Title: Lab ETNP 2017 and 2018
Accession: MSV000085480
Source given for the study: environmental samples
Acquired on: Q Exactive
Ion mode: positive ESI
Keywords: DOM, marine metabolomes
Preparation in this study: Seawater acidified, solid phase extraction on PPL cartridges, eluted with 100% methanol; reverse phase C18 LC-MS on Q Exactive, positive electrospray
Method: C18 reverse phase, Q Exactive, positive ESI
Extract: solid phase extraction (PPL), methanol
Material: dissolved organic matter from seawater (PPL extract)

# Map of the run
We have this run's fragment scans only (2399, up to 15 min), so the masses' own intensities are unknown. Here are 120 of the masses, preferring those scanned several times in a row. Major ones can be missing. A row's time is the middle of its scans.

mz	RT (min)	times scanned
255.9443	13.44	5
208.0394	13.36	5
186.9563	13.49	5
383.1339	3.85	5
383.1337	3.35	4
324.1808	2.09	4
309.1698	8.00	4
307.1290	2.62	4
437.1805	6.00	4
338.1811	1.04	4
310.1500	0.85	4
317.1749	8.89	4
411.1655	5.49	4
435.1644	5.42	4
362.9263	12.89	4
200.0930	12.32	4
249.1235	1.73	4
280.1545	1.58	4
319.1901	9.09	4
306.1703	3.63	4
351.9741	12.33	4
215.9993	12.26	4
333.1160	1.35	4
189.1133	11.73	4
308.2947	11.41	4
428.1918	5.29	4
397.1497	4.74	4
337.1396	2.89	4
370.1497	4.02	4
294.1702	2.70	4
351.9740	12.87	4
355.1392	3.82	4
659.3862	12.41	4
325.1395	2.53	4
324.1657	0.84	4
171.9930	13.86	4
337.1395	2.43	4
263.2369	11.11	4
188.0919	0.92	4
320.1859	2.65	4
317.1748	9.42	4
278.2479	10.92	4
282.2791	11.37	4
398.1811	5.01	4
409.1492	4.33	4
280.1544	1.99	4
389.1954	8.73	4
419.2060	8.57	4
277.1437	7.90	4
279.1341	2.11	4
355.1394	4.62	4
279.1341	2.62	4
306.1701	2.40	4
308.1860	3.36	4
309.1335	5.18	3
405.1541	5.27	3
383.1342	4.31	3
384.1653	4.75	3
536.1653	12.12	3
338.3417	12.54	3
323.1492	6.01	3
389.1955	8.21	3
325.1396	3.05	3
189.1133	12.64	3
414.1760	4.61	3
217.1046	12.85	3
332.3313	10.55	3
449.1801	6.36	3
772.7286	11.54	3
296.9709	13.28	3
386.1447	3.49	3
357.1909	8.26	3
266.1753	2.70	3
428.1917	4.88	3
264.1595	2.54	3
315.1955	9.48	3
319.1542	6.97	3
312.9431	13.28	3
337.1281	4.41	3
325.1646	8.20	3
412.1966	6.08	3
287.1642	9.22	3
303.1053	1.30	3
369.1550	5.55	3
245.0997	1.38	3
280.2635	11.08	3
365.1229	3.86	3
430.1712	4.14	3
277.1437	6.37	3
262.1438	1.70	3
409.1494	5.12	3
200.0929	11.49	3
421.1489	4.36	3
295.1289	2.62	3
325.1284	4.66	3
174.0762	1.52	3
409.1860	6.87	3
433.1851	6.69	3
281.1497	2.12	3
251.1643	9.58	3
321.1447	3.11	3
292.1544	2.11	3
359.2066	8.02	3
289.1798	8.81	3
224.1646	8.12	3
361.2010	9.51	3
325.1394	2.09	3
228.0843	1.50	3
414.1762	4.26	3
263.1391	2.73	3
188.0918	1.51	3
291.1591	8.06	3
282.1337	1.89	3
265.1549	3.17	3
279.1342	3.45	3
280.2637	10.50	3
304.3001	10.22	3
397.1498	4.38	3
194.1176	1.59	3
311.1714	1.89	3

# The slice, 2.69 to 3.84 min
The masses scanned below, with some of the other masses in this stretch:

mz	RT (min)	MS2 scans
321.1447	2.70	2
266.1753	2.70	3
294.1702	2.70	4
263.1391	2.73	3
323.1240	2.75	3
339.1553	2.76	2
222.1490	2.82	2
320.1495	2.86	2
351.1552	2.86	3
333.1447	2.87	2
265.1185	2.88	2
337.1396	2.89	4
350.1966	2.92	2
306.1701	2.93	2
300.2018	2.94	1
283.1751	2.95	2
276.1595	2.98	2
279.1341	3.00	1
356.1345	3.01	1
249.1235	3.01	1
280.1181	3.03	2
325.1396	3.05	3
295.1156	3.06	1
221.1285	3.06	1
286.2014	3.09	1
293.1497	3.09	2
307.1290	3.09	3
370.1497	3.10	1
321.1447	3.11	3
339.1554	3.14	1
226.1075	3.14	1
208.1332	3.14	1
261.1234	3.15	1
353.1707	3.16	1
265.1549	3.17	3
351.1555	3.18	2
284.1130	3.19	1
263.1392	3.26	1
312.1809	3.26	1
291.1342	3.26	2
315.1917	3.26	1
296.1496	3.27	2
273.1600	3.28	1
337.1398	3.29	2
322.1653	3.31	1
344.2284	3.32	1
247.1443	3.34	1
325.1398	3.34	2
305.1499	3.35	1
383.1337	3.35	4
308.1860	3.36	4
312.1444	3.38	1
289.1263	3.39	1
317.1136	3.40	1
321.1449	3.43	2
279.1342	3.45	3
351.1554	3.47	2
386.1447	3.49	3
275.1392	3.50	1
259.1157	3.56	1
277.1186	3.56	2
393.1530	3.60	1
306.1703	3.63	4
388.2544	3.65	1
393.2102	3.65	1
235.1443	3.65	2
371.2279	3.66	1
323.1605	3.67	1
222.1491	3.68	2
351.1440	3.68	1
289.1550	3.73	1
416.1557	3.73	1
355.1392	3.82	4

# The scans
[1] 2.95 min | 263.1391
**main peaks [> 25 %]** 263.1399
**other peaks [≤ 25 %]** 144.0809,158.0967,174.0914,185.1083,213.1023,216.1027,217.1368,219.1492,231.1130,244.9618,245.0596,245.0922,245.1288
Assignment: Ion formula C14H19N2O3+; adduct and structure open. (p = 1.00).
Peak assignments:
  m/z 144.0809 C10H10N+
  m/z 158.0967 C11H12N+
  m/z 174.0914 C11H12NO+ (C3H7NO2 lost)
  m/z 185.1083 C12H13N2+ (C2H6O3 lost)
  m/z 213.1023 C13H13N2O+
  m/z 216.1027 C13H14NO2+ (CH5NO lost)
  m/z 219.1492 C13H19N2O+ (CO2 lost)
  m/z 231.1130 C13H15N2O2+ (CH4O lost)
  m/z 245.1288 C14H17N2O2+ (H2O lost)
  m/z 263.1399 precursor

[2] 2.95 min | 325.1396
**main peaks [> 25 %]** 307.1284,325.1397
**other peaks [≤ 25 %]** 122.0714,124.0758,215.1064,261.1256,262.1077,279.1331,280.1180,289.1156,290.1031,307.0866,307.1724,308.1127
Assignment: Ion formula C15H21N2O6+; adduct and structure open. (p = 1.00).
Peak assignments:
  m/z 124.0758 C7H10NO+
  m/z 215.1064 C14H15O2+
  m/z 262.1077 C14H16NO4+ (CH5NO2 lost)
  m/z 279.1331 C14H19N2O4+ (CH2O2 lost)
  m/z 280.1180 C14H18NO5+ (CH3NO lost)
  m/z 290.1031 C15H16NO5+ (H2O + NH3 lost)
  m/z 307.1284 C15H19N2O5+ (H2O lost)
  m/z 308.1127 C15H18NO6+ (NH3 lost)
  m/z 325.1397 precursor

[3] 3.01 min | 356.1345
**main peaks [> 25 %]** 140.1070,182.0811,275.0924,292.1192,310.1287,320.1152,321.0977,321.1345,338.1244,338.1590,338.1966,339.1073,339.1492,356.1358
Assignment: Ion formula C16H22NO8+; adduct and structure open. (p = 0.99).
Peak assignments:
  m/z 140.1070 C8H14NO+
  m/z 182.0811 C9H12NO3+
  m/z 275.0924 C15H15O5+
  m/z 292.1192 C15H18NO5+ (CH2O2 + H2O lost)
  m/z 310.1287 C15H20NO6+ (CH2O2 lost)
  m/z 321.0977 C16H17O7+ (H2O + NH3 lost)
  m/z 338.1244 C16H20NO7+ (H2O lost)
  m/z 339.1073 C16H19O8+ (NH3 lost)
  m/z 356.1358 precursor

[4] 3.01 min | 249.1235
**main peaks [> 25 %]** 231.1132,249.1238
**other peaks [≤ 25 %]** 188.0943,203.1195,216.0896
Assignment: C13H17N2O3+; most likely C13H16N2O3 as [M+H]+. No structure assigned. (p = 0.74).
Peak assignments:
  m/z 231.1132 C13H15N2O2+ (H2O lost)
  m/z 249.1238 precursor
Ranked candidates for C13H16N2O3 [M+H]+:
  CC1=C(N2CC2)C(=O)C(CCO)=C(N2CC2)C1=O 0.07
  Cc1c(CO)c2c(n1C)C(=O)C=C(N(C)C)C2=O 0.07
  other 0.86

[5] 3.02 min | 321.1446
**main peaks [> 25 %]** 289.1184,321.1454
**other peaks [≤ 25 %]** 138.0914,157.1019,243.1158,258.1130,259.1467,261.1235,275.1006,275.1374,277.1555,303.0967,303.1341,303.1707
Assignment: Ion formula C16H21N2O5+; adduct and structure open. (p = 0.96).
Peak assignments:
  m/z 138.0914 C8H12NO+
  m/z 157.1019 C12H13+
  m/z 258.1130 C15H16NO3+ (CH5NO2 lost)
  m/z 261.1235 C14H17N2O3+ (C2H4O2 lost)
  m/z 277.1555 C15H21N2O3+ (CO2 lost)
  m/z 289.1184 C15H17N2O4+ (CH4O lost)
  m/z 303.1341 C16H19N2O4+ (H2O lost)
  m/z 321.1454 precursor

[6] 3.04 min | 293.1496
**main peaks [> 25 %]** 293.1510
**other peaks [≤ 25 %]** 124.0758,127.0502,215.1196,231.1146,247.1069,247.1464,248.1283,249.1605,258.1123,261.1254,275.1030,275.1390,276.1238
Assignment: Ion formula C15H21N2O4+; adduct and structure open. (p = 1.00).
Peak assignments:
  m/z 124.0758 C7H10NO+
  m/z 127.0502 C5H7N2O2+
  m/z 248.1283 C14H18NO3+ (CH3NO lost)
  m/z 249.1605 C14H21N2O2+ (CO2 lost)
  m/z 258.1123 C15H16NO3+ (H2O + NH3 lost)
  m/z 275.1390 C15H19N2O3+ (H2O lost)
  m/z 276.1238 C15H18NO4+ (NH3 lost)
  m/z 293.1510 precursor

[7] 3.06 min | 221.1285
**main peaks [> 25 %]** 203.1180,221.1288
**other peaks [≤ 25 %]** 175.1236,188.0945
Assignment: C12H17N2O2+; most likely C12H16N2O2 as [M+H]+. No structure assigned. (p = 0.74).
Peak assignments:
  m/z 175.1236 C11H15N2+ (CH2O2 lost)
  m/z 203.1180 C12H15N2O+ (H2O lost)
  m/z 221.1288 precursor

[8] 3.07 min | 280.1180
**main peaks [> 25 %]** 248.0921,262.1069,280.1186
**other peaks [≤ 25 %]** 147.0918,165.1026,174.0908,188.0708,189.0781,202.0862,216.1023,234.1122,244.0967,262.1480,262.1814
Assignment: Ion formula C14H18NO5+; adduct and structure open. (p = 1.00).
Peak assignments:
  m/z 174.0908 C11H12NO+
  m/z 188.0708 C11H10NO2+ (C3H8O3 lost)
  m/z 202.0862 C12H12NO2+ (C2H6O3 lost)
  m/z 216.1023 C13H14NO2+ (CH2O2 + H2O lost)
  m/z 234.1122 C13H16NO3+ (CH2O2 lost)
  m/z 244.0967 C14H14NO3+ (2 H2O lost)
  m/z 248.0921 C13H14NO4+ (CH4O lost)
  m/z 262.1069 C14H16NO4+ (H2O lost)
  m/z 280.1186 precursor

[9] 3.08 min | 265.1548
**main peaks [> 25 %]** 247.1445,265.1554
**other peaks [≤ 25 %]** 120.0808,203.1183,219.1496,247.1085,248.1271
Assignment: Ion formula C14H21N2O3+; adduct and structure open. (p = 1.00).
Peak assignments:
  m/z 120.0808 C8H10N+
  m/z 203.1183 C12H15N2O+ (C2H6O2 lost)
  m/z 219.1496 C13H19N2O+ (CH2O2 lost)
  m/z 247.1445 C14H19N2O2+ (H2O lost)
  m/z 265.1554 precursor

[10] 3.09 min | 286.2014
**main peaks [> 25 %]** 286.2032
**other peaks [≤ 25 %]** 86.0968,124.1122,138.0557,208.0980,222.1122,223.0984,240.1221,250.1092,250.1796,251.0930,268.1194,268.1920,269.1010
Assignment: Ion formula C15H28NO4+; adduct and structure open. This ion alone may not settle the call. (p = 0.95).
Peak assignments:
  m/z 86.0968 C5H12N+
  m/z 124.1122 C8H14N+
  m/z 138.0557 C7H8NO2+
  m/z 250.1796 C15H24NO2+ (2 H2O lost)
  m/z 268.1920 C15H26NO3+ (H2O lost)
  m/z 286.2032 precursor

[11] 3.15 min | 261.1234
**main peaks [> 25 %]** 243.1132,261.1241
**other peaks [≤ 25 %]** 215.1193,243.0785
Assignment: Ion formula C14H17N2O3+; adduct and structure open. (p = 1.00).
Peak assignments:
  m/z 243.1132 C14H15N2O2+ (H2O lost)
  m/z 261.1241 precursor

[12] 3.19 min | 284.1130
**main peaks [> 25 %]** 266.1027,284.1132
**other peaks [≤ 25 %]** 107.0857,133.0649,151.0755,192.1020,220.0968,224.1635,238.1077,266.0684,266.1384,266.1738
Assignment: C13H18NO6+; most likely C13H17NO6 as [M+H]+. No structure assigned. (p = 0.94).
Peak assignments:
  m/z 107.0857 C8H11+
  m/z 133.0649 C9H9O+
  m/z 151.0755 C9H11O2+
  m/z 192.1020 C11H14NO2+ (C2H4O4 lost)
  m/z 220.0968 C12H14NO3+ (CH2O2 + H2O lost)
  m/z 238.1077 C12H16NO4+ (CH2O2 lost)
  m/z 266.1027 C13H16NO5+ (H2O lost)
  m/z 284.1132 precursor

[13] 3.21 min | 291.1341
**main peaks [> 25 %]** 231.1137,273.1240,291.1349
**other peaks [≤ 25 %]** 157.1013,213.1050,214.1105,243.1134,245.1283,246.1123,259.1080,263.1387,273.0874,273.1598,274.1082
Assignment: Ion formula C15H19N2O4+; adduct and structure open. (p = 1.00).
Peak assignments:
  m/z 157.1013 C12H13+
  m/z 231.1137 C13H15N2O2+ (C2H4O2 lost)
  m/z 243.1134 C14H15N2O2+ (CH4O2 lost)
  m/z 245.1283 C14H17N2O2+ (CH2O2 lost)
  m/z 246.1123 C14H16NO3+ (CH3NO lost)
  m/z 259.1080 C14H15N2O3+ (CH4O lost)
  m/z 263.1387 C14H19N2O3+ (CO lost)
  m/z 273.1240 C15H17N2O3+ (H2O lost)
  m/z 274.1082 C15H16NO4+ (NH3 lost)
  m/z 291.1349 precursor

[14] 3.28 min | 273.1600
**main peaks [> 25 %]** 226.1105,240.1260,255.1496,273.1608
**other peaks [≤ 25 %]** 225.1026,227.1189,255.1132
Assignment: Ion formula C16H21N2O2+; adduct and structure open. (p = 1.00).
Peak assignments:
  m/z 225.1026 C14H13N2O+
  m/z 226.1105 C14H14N2O+•
  m/z 227.1189 C14H15N2O+ (C2H6O lost)
  m/z 240.1260 C15H16N2O+•
  m/z 255.1496 C16H19N2O+ (H2O lost)
  m/z 273.1608 precursor

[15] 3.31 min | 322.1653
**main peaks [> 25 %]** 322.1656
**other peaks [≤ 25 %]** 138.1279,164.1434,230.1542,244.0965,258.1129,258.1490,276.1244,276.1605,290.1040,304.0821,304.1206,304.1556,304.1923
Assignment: C17H24NO5+; most likely C17H23NO5 as [M+H]+. No structure assigned. (p = 0.89).
Peak assignments:
  m/z 138.1279 C9H16N+
  m/z 164.1434 C11H18N+
  m/z 230.1542 C15H20NO+ (C2H4O4 lost)
  m/z 244.0965 C14H14NO3+
  m/z 258.1129 C15H16NO3+
  m/z 258.1490 C16H20NO2+ (CH2O2 + H2O lost)
  m/z 276.1244 C15H18NO4+ (C2H6O lost)
  m/z 276.1605 C16H22NO3+ (CH2O2 lost)
  m/z 304.1556 C17H22NO4+ (H2O lost)
  m/z 322.1656 precursor

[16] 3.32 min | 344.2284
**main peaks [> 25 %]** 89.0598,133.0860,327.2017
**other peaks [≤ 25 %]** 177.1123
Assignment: Best structure, with high confidence: heptaethylene glycol, OCCOCCOCCOCCOCCOCCOCCO (C14H30O8, [M+NH4]+). (p = 0.96). Likely class: Organooxygen compounds.
Peak assignments:
  m/z 89.0598 C4H9O2+
  m/z 133.0860 C6H13O3+
  m/z 177.1123 C8H17O4+
  m/z 327.2017 C14H31O8+ (NH3 lost)
Ranked candidates for C14H30O8 [M+NH4]+:
  heptaethylene glycol, OCCOCCOCCOCCOCCOCCOCCO 0.96
  other 0.04

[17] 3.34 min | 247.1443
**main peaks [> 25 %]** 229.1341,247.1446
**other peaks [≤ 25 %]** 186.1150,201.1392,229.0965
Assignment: Ion formula C14H19N2O2+; adduct and structure open. (p = 0.99).
Peak assignments:
  m/z 201.1392 C13H17N2+ (CH2O2 lost)
  m/z 229.1341 C14H17N2O+ (H2O lost)
  m/z 247.1446 precursor

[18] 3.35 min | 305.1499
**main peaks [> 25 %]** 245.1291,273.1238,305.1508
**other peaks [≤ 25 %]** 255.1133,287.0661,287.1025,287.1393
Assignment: Ion formula C16H21N2O4+; adduct and structure open. (p = 1.00).
Peak assignments:
  m/z 245.1291 C14H17N2O2+ (C2H4O2 lost)
  m/z 255.1133 C15H15N2O2+
  m/z 273.1238 C15H17N2O3+ (CH4O lost)
  m/z 287.1393 C16H19N2O3+ (H2O lost)
  m/z 305.1508 precursor

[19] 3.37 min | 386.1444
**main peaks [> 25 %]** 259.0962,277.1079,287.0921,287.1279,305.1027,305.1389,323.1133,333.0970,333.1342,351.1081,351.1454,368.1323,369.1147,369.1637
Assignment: C17H24NO9+; most likely C17H20O9 as [M+NH4]+. No structure assigned. (p = 0.94).
Peak assignments:
  m/z 259.0962 C15H15O4+
  m/z 277.1079 C15H17O5+
  m/z 287.0921 C16H15O5+
  m/z 305.1027 C16H17O6+
  m/z 323.1133 C16H19O7+ (CH5NO2 lost)
  m/z 333.0970 C17H17O7+ (2 H2O + NH3 lost)
  m/z 351.1081 C17H19O8+ (H2O + NH3 lost)

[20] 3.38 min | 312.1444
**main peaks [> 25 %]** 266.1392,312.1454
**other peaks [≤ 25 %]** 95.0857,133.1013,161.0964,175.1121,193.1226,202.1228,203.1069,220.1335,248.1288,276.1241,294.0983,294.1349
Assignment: C15H22NO6+; most likely C15H21NO6 as [M+H]+. No structure assigned. (p = 0.99).
Peak assignments:
  m/z 95.0857 C7H11+
  m/z 133.1013 C10H13+
  m/z 161.0964 C11H13O+
  m/z 175.1121 C12H15O+
  m/z 193.1226 C12H17O2+
  m/z 202.1228 C13H16NO+
  m/z 203.1069 C13H15O2+
  m/z 220.1335 C13H18NO2+ (C2H4O4 lost)
  m/z 248.1288 C14H18NO3+ (CH2O2 + H2O lost)
  m/z 266.1392 C14H20NO4+ (CH2O2 lost)
  m/z 276.1241 C15H18NO4+ (2 H2O lost)
  m/z 294.1349 C15H20NO5+ (H2O lost)
  m/z 312.1454 precursor
Ranked candidates for C15H21NO6 [M+H]+:
  Domoic acid, CC(=CC=CC(C)C(=O)O)C1CNC(C(=O)O)C1CC(=O)O 0.11
  other 0.89

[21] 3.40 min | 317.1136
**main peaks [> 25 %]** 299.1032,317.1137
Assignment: Ion formula C16H17N2O5+; adduct and structure open. (p = 0.98).
Peak assignments:
  m/z 299.1032 C16H15N2O4+ (H2O lost)
  m/z 317.1137 precursor

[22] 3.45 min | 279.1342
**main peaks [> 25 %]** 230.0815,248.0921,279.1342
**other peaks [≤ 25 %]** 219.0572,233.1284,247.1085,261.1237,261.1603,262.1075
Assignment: Ion formula C14H19N2O4+; adduct and structure open. (p = 0.95).
Peak assignments:
  m/z 230.0815 C13H12NO3+
  m/z 233.1284 C13H17N2O2+ (CH2O2 lost)
  m/z 247.1085 C13H15N2O3+ (CH4O lost)
  m/z 248.0921 C13H14NO4+ (CH5N lost)
  m/z 261.1237 C14H17N2O3+ (H2O lost)
  m/z 262.1075 C14H16NO4+ (NH3 lost)
  m/z 279.1342 precursor

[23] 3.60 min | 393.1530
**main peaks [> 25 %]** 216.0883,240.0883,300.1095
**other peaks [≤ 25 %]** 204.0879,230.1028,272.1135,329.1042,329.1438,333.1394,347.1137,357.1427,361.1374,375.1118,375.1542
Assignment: [M+H]+ of C16H20N6O6; best candidate, uncertain: COC(=O)NC(C(=O)OC)C(O)Cc1c(C)nc2n(C)c3nc[nH]c3c(=O)n12. (p = 0.64). Likely class: Carboxylic acids and derivatives.
Peak assignments:
  m/z 204.0879 C9H10N5O+
  m/z 216.0883 C10H10N5O+
  m/z 230.1028 C10H16NO5+
  m/z 240.0883 C12H10N5O+
  m/z 300.1095 C14H14N5O3+ (C2H7NO3 lost)
Ranked candidates for C16H20N6O6 [M+H]+:
  COC(=O)NC(C(=O)OC)C(O)Cc1c(C)nc2n(C)c3nc[nH]c3c(=O)n12 0.64
  COC(=O)NC(CC(O)c1c(C)nc2n(C)c3nc[nH]c3c(=O)n12)C(=O)OC (in silico) 0.03
  other 0.33

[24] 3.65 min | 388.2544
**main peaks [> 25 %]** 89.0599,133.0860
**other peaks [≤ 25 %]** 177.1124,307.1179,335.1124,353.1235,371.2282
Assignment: Likely Octaethylene glycol, OCCOCCOCCOCCOCCOCCOCCOCCO (C16H34O9, [M+NH4]+). (p = 0.88). Likely class: Organooxygen compounds.
Peak assignments:
  m/z 89.0599 C4H9O2+
  m/z 133.0860 C6H13O3+
  m/z 177.1124 C8H17O4+
  m/z 371.2282 C16H35O9+ (NH3 lost)
Ranked candidates for C16H34O9 [M+NH4]+:
  Octaethylene glycol, OCCOCCOCCOCCOCCOCCOCCOCCO 0.88
  other 0.12

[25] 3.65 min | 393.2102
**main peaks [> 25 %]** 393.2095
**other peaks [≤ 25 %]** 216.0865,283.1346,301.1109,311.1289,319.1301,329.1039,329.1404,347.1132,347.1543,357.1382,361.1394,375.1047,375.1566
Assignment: Appears at about the same time as scan 24, and together they fit one molecule, C16H34O9, as [M+NH4]+ there and [M+Na]+ here. So this ion is probably C16H34NaO9+.

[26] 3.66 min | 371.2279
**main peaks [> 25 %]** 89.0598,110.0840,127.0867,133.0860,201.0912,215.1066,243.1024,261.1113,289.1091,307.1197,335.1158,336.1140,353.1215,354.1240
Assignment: Appears at about the same time as scan 24, and the two masses fit one molecule, C16H34O9, as [M+NH4]+ there and [M+H]+ here. Likely Octaethylene glycol, OCCOCCOCCOCCOCCOCCOCCOCCO or a close isomer (C16H34O9, [M+H]+). Some main peaks are unassigned, so the spectrum may be mixed.

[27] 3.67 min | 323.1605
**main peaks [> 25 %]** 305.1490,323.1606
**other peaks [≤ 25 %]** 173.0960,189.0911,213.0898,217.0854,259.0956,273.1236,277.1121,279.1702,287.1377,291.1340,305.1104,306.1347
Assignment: Tentative composition C16H23N2O5+. (p = 0.81).
Peak assignments:
  m/z 173.0960 C12H13O+
  m/z 189.0911 C12H13O2+
  m/z 217.0854 C13H13O3+
  m/z 273.1236 C15H17N2O3+
  m/z 279.1702 C15H23N2O3+ (CO2 lost)
  m/z 291.1340 C15H19N2O4+ (CH4O lost)
  m/z 305.1490 C16H21N2O4+ (H2O lost)
  m/z 306.1347 C16H20NO5+ (NH3 lost)
  m/z 323.1606 precursor

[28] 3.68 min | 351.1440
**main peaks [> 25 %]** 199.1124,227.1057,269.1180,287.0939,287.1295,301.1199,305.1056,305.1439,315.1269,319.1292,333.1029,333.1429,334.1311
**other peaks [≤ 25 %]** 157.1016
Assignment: Fragments with one fitting formula: 157.1016 C12H13+.

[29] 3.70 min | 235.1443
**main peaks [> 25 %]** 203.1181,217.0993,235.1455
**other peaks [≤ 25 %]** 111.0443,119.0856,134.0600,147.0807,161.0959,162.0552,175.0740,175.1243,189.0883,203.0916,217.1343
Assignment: C13H19N2O2+; most likely C13H18N2O2 as [M+H]+. No structure assigned. (p = 0.80).
Peak assignments:
  m/z 111.0443 C6H7O2+
  m/z 119.0856 C9H11+
  m/z 134.0600 C8H8NO+
  m/z 147.0807 C10H11O+ (C3H8N2O lost)
  m/z 161.0959 C11H13O+ (C2H6N2O lost)
  m/z 162.0552 C9H8NO2+ (C4H11N lost)
  m/z 203.1181 C12H15N2O+ (CH4O lost)
  m/z 217.1343 C13H17N2O+ (H2O lost)
  m/z 235.1455 precursor

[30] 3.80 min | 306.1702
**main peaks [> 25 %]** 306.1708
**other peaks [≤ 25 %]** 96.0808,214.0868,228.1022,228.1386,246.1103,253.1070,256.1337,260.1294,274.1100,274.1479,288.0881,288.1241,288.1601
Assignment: Ion formula C17H24NO4+; adduct and structure open.

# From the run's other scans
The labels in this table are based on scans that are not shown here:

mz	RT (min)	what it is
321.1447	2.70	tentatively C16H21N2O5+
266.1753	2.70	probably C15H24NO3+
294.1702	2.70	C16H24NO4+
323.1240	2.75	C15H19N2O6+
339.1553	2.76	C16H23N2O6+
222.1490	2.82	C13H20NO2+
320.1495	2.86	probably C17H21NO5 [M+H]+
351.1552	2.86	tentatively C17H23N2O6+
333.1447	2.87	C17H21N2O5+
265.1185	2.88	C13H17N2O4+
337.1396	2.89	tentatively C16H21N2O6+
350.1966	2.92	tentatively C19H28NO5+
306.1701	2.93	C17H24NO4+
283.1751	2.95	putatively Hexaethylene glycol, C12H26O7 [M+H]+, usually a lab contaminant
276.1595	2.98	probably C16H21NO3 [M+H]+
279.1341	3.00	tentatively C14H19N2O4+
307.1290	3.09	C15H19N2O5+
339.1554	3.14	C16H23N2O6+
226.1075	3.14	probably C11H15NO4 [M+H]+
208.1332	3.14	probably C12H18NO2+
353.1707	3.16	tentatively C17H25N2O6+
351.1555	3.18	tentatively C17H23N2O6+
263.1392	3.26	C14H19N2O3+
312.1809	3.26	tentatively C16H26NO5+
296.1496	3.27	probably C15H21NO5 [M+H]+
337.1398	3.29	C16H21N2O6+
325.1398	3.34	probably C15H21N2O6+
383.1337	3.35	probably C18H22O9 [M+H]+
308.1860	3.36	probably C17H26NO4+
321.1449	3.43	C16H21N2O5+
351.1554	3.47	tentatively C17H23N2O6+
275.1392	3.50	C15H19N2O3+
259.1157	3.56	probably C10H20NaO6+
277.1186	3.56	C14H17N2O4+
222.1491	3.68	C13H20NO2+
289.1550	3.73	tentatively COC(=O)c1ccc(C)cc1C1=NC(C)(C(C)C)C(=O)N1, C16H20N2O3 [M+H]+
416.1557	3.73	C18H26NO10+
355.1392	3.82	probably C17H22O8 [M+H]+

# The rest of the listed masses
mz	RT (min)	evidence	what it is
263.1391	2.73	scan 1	C14H19N2O3+
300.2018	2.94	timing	probably [M+NH4]+ of the molecule that gives 283.1751 (putatively Hexaethylene glycol), usually a lab contaminant
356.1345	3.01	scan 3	C16H22NO8+
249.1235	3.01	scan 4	probably C13H16N2O3 [M+H]+
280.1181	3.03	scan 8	C14H18NO5+
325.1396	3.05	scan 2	C15H21N2O6+
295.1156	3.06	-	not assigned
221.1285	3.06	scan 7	probably C12H16N2O2 [M+H]+
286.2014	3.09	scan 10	probably C15H28NO4+
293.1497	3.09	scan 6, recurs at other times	C15H21N2O4+ (perhaps background, or a peak's tail)
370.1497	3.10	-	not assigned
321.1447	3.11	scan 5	C16H21N2O5+
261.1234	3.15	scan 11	C14H17N2O3+
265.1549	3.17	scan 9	C14H21N2O3+
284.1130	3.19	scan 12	probably C13H17NO6 [M+H]+
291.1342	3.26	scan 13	C15H19N2O4+
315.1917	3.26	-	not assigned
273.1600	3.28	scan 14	C16H21N2O2+
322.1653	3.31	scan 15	probably C17H23NO5 [M+H]+
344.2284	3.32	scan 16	heptaethylene glycol, C14H30O8 [M+NH4]+, usually a lab contaminant
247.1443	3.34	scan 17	C14H19N2O2+
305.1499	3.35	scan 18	C16H21N2O4+
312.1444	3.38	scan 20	probably C15H21NO6 [M+H]+
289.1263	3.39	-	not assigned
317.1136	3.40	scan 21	C16H17N2O5+
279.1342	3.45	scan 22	C14H19N2O4+
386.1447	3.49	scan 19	probably C17H20O9 [M+NH4]+
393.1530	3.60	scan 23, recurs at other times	tentatively COC(=O)NC(C(=O)OC)C(O)Cc1c(C)nc2n(C)c3nc[nH]c3c(=O)n12, C16H20N6O6 [M+H]+ (perhaps background, or a peak's tail)
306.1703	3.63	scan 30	probably C17H24NO4+
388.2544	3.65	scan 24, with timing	probably [M+NH4]+ of the molecule that gives 371.2279 (likely Octaethylene glycol or an isomer), usually a lab contaminant
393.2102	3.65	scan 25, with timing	probably [M+Na]+ of the molecule that gives 371.2279 (likely Octaethylene glycol or an isomer), usually a lab contaminant
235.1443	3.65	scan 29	probably C13H18N2O2 [M+H]+
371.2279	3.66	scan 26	likely Octaethylene glycol or an isomer, C16H34O9 [M+H]+ (the spectrum may be mixed), usually a lab contaminant
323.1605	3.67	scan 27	tentatively C16H23N2O5+
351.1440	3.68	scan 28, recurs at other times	not assigned (perhaps background, or a peak's tail)

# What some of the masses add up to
- At 2.95 min, 2 masses probably come from one molecule, putatively Hexaethylene glycol (C12H26O7), usually a lab contaminant: 283.1751 [M+H]+ and 300.2018 [M+NH4]+.
- At 3.66 min, 3 masses probably come from one molecule, likely Octaethylene glycol or an isomer (C16H34O9), usually a lab contaminant: 371.2279 [M+H]+, 393.2102 [M+Na]+ and 388.2544 [M+NH4]+.